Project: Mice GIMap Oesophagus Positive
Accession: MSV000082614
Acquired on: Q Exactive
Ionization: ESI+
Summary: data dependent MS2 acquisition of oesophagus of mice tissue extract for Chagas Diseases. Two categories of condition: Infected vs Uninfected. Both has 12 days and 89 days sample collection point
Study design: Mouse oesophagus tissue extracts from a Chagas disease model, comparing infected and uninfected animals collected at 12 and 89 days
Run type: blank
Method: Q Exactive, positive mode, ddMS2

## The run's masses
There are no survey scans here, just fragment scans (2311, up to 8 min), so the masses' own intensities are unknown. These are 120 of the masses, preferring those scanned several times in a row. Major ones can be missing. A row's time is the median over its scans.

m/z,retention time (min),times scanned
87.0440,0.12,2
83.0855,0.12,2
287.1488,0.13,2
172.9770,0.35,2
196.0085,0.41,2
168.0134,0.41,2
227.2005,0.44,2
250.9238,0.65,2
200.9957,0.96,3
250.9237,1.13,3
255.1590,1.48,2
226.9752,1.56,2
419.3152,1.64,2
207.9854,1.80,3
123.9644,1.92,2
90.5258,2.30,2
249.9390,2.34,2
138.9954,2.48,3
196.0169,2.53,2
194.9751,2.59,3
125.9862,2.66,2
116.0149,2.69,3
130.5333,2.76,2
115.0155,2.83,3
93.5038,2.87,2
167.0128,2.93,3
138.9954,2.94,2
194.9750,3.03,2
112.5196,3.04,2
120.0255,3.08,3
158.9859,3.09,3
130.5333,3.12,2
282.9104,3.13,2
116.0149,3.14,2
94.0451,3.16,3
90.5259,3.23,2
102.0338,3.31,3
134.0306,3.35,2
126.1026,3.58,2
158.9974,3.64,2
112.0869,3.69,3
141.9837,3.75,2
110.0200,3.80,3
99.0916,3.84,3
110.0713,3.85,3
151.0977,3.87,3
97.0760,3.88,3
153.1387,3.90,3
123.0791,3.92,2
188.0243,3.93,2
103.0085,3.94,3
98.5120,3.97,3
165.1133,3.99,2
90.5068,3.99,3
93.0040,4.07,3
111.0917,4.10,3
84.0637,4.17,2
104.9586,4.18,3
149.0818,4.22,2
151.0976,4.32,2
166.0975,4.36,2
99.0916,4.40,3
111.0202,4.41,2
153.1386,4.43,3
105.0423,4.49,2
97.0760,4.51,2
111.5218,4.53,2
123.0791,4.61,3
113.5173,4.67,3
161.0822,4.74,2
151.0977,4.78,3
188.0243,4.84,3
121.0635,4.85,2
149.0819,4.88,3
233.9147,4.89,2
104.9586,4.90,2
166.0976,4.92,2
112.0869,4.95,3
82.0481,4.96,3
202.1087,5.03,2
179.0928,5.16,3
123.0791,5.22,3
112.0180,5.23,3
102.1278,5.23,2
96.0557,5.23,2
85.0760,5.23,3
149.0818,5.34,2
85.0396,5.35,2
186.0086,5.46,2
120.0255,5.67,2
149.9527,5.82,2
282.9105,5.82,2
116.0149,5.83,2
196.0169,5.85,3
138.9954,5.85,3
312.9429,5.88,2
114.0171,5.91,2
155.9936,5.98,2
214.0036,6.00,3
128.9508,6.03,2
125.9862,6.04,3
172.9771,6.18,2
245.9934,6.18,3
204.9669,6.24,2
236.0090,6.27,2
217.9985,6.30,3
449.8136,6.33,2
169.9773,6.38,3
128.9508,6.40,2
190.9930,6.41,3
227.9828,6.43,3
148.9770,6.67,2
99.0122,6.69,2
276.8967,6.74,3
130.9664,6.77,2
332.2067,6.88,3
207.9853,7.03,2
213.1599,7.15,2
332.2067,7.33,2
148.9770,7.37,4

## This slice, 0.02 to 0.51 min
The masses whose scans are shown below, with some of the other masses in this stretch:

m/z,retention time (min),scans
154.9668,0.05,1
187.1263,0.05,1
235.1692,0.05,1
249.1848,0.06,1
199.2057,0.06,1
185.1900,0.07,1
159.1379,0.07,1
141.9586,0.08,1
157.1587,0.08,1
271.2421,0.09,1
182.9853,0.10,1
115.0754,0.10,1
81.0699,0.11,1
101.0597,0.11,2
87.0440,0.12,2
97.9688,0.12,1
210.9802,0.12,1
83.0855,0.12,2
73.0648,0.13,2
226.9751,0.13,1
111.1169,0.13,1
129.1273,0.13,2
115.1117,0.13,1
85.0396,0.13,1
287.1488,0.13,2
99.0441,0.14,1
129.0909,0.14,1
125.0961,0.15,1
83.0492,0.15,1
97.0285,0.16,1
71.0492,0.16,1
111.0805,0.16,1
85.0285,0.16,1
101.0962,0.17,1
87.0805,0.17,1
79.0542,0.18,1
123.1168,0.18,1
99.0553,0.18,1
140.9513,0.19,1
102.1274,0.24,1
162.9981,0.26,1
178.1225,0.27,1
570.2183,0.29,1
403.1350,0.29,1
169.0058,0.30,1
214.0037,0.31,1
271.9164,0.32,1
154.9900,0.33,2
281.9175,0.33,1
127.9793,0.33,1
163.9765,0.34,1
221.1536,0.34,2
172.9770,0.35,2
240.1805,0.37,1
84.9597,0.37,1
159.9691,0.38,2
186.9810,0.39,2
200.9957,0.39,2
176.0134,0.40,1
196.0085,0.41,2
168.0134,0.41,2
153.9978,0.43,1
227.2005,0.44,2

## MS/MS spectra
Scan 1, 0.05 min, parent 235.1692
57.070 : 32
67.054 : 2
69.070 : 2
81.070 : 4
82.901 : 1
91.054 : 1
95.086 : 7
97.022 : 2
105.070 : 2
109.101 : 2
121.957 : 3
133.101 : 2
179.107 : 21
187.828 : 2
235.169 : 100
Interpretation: Losses from the precursor: C4H8 to 179.107. [M+H]+ of C15H22O2; best candidate, uncertain: 3,5-Ditert-butyl-4-hydroxybenzaldehyde, CC(C)(C)c1cc(C=O)cc(C(C)(C)C)c1O. Confidence 0.50.
Ranked candidates for C15H22O2 [M+H]+: 3,5-Ditert-butyl-4-hydroxybenzaldehyde, CC(C)(C)c1cc(C=O)cc(C(C)(C)C)c1O, p=0.50 | 3,5-Di-tert-butylsalicylaldehyde, CC(C)(C)c1cc(C=O)c(O)c(C(C)(C)C)c1, p=0.06 | not listed, p=0.44

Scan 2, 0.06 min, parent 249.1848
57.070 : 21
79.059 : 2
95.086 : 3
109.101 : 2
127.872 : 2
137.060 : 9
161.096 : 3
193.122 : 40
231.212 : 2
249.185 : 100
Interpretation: Losses from the precursor: C4H8 to 193.122. Likely 3',5'-Bis(tert-butyl)-4'-hydroxyacetophenone, CC(=O)c1cc(C(C)(C)C)c(O)c(C(C)(C)C)c1 or a close isomer (C16H24O2, [M+H]+). Confidence 0.71.
Ranked candidates for C16H24O2 [M+H]+: 3',5'-Bis(tert-butyl)-4'-hydroxyacetophenone, CC(=O)c1cc(C(C)(C)C)c(O)c(C(C)(C)C)c1, p=0.37 | 1-(3,5-ditert-butyl-2-hydroxyphenyl)ethanone, CC(=O)c1cc(C(C)(C)C)cc(C(C)(C)C)c1O, p=0.03 | 7-tert-butyl-2,2,8-trimethyl-3,4-dihydrochromen-6-ol, Cc1c2c(cc(O)c1C(C)(C)C)CCC(C)(C)O2, p=0.03 | not listed, p=0.57

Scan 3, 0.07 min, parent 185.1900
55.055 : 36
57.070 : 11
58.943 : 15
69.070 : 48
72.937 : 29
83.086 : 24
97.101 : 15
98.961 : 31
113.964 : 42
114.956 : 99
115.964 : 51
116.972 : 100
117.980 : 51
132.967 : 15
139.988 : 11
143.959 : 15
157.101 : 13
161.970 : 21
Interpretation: Reads as inorganic or metal-containing ion. Confidence 0.80.

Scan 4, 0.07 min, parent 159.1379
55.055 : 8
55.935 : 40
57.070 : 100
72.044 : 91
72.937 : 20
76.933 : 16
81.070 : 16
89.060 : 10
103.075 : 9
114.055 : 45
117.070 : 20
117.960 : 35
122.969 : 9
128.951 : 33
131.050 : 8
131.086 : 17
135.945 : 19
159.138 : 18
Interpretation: Ion C9H19O2+, likely [M+H]+ of C9H18O2; structure open. Much of the strong signal is not assigned to this ion.

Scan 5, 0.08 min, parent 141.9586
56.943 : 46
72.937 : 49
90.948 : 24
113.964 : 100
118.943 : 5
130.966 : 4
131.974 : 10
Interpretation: Reads as inorganic or metal-containing ion. Confidence 0.80.

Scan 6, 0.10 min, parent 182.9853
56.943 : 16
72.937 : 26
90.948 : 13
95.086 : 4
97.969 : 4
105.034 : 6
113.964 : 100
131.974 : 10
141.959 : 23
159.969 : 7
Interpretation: Reads as inorganic or metal-containing ion. Confidence 0.80.

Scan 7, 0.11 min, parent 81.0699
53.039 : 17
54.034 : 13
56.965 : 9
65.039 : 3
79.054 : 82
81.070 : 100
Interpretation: Losses from the precursor: C2H4 to 53.039. Ion formula C6H9+; adduct and structure open.

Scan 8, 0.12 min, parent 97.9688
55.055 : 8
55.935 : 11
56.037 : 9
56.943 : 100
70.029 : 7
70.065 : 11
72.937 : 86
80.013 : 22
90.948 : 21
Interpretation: Reads as inorganic or metal-containing ion. Confidence 0.80.

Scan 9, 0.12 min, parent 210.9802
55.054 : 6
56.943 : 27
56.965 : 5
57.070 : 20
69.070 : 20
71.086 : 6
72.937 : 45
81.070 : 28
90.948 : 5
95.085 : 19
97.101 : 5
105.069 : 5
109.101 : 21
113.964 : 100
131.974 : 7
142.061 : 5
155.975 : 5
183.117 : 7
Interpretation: Probably not a sample metabolite as such: iron adduct ion, FeC6H7N2O3+. Confidence 0.68.

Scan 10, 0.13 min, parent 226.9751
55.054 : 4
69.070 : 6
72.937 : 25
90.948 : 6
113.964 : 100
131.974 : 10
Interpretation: Probably not a sample metabolite as such: iron adduct ion, FeC6H7N2O4+. Confidence 0.51.

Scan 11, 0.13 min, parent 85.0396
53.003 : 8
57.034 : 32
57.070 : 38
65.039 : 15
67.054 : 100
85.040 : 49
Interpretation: Formula: undetermined. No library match.

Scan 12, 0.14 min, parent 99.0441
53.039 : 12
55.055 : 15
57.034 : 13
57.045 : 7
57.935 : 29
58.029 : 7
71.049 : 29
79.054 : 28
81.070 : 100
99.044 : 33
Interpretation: Losses from the precursor: CO to 71.049, C2H2O to 57.034, CO2 to 55.055, CH2O2 to 53.039. Ion C5H7O2+, likely [M+H]+ of C5H6O2; structure open.

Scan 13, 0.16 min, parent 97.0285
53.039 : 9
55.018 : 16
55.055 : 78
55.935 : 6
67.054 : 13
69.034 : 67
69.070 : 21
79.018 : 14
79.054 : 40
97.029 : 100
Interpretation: Losses from the precursor: H2O to 79.018, CO to 69.034, C2H2O to 55.018, CO2 to 53.039. Ion C5H5O2+, likely [M+H]+ of C5H4O2; structure open.

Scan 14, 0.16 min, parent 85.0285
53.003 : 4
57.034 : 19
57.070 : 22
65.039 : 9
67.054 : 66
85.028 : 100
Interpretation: Losses from the precursor: CO to 57.034. Assigned ions: 57.034 C3H5O+, 53.003 C3HO+. Ion C4H5O2+, likely [M+H]+ of C4H4O2; structure open.

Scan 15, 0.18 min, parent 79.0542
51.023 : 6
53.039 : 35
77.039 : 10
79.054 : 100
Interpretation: Losses from the precursor: C2H4 to 51.023. Fragments: 53.039 C4H5+, 51.023 C4H3+. Ion formula C6H7+; adduct and structure open. Confidence 1.00.

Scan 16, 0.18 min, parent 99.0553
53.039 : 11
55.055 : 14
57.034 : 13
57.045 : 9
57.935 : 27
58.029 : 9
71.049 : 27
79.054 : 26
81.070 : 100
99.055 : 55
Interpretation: Ion formula probably C4H7N2O+. The call may need more than this one scan.

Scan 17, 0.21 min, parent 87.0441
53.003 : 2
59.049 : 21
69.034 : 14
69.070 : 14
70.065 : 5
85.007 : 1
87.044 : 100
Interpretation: Losses from the precursor: H2O to 69.034, CO to 59.049. Formula: undetermined. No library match.

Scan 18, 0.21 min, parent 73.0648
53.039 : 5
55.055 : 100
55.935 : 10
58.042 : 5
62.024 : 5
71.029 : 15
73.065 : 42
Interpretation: Losses from the precursor: H2O to 55.055. Ion C4H9O+, likely [M+H]+ of C4H8O; structure open. Confidence 0.92. Likely class: Organooxygen compounds.
Ranked candidates for C4H8O [M+H]+: Butanone, CCC(C)=O, p=0.47 | 2-methylpropanal, CC(C)C=O, p=0.11 | not listed, p=0.42

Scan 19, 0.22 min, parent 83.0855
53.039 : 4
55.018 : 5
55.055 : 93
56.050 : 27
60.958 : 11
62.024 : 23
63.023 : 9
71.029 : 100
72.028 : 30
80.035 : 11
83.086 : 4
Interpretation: Losses from the precursor: C2H4 to 55.055. Ion formula C6H11+; adduct and structure open. This scan alone may not settle the call.

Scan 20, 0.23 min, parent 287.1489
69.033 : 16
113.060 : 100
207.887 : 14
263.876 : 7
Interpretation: [M+H]+ of C14H22O6; best candidate, uncertain: C=C(C)C(=O)OCCOCCOCCOC(=O)C(=C)C. This scan alone may not settle the call. Confidence 0.62.
Ranked candidates for C14H22O6 [M+H]+: C=C(C)C(=O)OCCOCCOCCOC(=O)C(=C)C, p=0.62 | not listed, p=0.38

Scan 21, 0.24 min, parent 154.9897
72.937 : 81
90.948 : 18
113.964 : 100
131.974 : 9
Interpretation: Reads as inorganic or metal-containing ion. Confidence 0.80.

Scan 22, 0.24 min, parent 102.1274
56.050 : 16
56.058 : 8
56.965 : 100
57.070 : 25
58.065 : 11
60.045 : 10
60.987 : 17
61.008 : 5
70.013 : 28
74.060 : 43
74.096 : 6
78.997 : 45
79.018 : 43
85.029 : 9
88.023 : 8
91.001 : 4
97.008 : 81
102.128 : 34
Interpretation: Losses from the precursor: C2H7N to 57.070. Ion C6H16N+, likely [M+H]+ of C6H15N; structure open. Much of the strong signal is not assigned to this ion.

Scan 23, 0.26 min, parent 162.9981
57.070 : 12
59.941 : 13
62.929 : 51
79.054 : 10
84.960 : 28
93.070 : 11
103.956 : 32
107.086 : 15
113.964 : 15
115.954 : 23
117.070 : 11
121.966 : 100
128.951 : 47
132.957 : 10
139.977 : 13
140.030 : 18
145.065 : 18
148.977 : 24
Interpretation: Reads as inorganic or metal-containing ion. Confidence 0.65.

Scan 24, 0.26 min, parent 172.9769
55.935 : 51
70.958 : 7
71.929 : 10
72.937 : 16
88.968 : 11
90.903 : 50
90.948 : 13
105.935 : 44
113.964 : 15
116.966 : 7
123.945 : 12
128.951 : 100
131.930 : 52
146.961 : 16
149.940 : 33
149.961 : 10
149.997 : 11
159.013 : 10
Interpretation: Reads as inorganic or metal-containing ion. Confidence 0.80.

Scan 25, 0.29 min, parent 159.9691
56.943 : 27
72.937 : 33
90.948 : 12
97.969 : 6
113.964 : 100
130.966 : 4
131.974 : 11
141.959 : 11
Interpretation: Reads as inorganic or metal-containing ion. Confidence 0.80.

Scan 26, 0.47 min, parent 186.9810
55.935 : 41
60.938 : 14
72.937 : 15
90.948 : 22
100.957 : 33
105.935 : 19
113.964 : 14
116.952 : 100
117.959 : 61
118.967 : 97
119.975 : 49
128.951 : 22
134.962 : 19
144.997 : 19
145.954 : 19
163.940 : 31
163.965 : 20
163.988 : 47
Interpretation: Reads as inorganic or metal-containing ion. Confidence 0.80.

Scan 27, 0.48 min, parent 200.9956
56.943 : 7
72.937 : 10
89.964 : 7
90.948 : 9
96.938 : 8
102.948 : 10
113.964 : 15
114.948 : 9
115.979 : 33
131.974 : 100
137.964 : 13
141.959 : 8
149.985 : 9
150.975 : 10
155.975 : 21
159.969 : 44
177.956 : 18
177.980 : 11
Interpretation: Reads as inorganic or metal-containing ion. Confidence 0.80.

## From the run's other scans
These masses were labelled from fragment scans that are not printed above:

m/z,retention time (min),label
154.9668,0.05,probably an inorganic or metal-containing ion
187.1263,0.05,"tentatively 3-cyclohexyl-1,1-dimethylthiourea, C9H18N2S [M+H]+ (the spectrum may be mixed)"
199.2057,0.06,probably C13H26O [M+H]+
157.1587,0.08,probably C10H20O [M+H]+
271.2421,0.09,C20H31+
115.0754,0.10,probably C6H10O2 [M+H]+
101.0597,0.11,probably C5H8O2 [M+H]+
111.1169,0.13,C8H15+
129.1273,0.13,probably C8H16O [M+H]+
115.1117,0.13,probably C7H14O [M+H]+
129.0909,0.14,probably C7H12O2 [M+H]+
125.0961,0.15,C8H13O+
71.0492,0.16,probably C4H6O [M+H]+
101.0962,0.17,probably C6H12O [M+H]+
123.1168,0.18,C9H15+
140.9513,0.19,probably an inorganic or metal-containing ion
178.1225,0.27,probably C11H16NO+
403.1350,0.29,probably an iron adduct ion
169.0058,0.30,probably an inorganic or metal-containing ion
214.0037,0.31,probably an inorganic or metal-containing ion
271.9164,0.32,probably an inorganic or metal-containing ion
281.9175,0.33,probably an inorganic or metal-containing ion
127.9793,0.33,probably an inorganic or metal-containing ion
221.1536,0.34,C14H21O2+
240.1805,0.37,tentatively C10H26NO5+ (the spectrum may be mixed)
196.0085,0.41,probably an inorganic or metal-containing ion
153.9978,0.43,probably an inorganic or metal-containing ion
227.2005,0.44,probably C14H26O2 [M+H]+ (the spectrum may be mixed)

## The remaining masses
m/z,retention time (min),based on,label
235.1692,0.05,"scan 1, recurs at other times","tentatively 3,5-Ditert-butyl-4-hydroxybenzaldehyde, C15H22O2 [M+H]+, usually a lab contaminant (perhaps background, or a peak's tail)"
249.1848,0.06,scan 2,"likely 3',5'-Bis(tert-butyl)-4'-hydroxyacetophenone or an isomer, C16H24O2 [M+H]+, usually a lab contaminant"
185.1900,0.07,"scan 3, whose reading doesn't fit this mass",not assigned
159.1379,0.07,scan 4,probably C9H18O2 [M+H]+ (the spectrum may be mixed)
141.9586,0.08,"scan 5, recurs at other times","probably an inorganic or metal-containing ion (perhaps background, or a peak's tail)"
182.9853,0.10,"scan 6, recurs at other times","probably an inorganic or metal-containing ion (perhaps background, or a peak's tail)"
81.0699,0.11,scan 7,probably C6H9+
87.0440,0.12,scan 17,not assigned
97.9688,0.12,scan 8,probably an inorganic or metal-containing ion
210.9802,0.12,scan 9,probably an iron adduct ion
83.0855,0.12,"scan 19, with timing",probably [M+H-H2O]+ of the molecule that gives 101.0962 (C6H12O)
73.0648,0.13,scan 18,probably C4H8O [M+H]+
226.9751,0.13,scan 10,probably an iron adduct ion
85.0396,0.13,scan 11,not assigned
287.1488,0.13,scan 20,"tentatively C=C(C)C(=O)OCCOCCOCCOC(=O)C(=C)C, C14H22O6 [M+H]+, usually a lab contaminant"
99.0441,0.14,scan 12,probably C5H6O2 [M+H]+
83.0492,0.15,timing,probably [M+H-H2O]+ of the molecule that gives 101.0597 (C5H8O2)
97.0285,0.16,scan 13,probably C5H4O2 [M+H]+
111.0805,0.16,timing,probably [M+H-H2O]+ of the molecule that gives 129.0909 (C7H12O2)
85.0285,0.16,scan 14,probably C4H4O2 [M+H]+
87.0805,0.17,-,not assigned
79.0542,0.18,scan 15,C6H7+
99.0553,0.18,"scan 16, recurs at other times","tentatively C4H7N2O+ (perhaps background, or a peak's tail)"
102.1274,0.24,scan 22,probably C6H15N [M+H]+ (the spectrum may be mixed)
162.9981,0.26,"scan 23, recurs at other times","probably an inorganic or metal-containing ion (perhaps background, or a peak's tail)"
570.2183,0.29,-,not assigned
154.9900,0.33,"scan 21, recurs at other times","probably an inorganic or metal-containing ion (perhaps background, or a peak's tail)"
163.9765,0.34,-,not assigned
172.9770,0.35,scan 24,probably an inorganic or metal-containing ion
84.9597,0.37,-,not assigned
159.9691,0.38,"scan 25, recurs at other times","probably an inorganic or metal-containing ion (perhaps background, or a peak's tail)"
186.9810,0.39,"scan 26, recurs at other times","probably an inorganic or metal-containing ion (perhaps background, or a peak's tail)"
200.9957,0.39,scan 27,probably an inorganic or metal-containing ion
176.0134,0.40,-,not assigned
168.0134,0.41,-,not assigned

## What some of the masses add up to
- At 0.11 min, 2 masses probably come from one molecule, C5H8O2: 101.0597 [M+H]+ and 83.0492 [M+H-H2O]+.
- At 0.14 min, 2 masses probably come from one molecule, C7H12O2: 129.0909 [M+H]+ and 111.0805 [M+H-H2O]+.
- At 0.17 min, 2 masses probably come from one molecule, C6H12O: 101.0962 [M+H]+ and 83.0855 [M+H-H2O]+.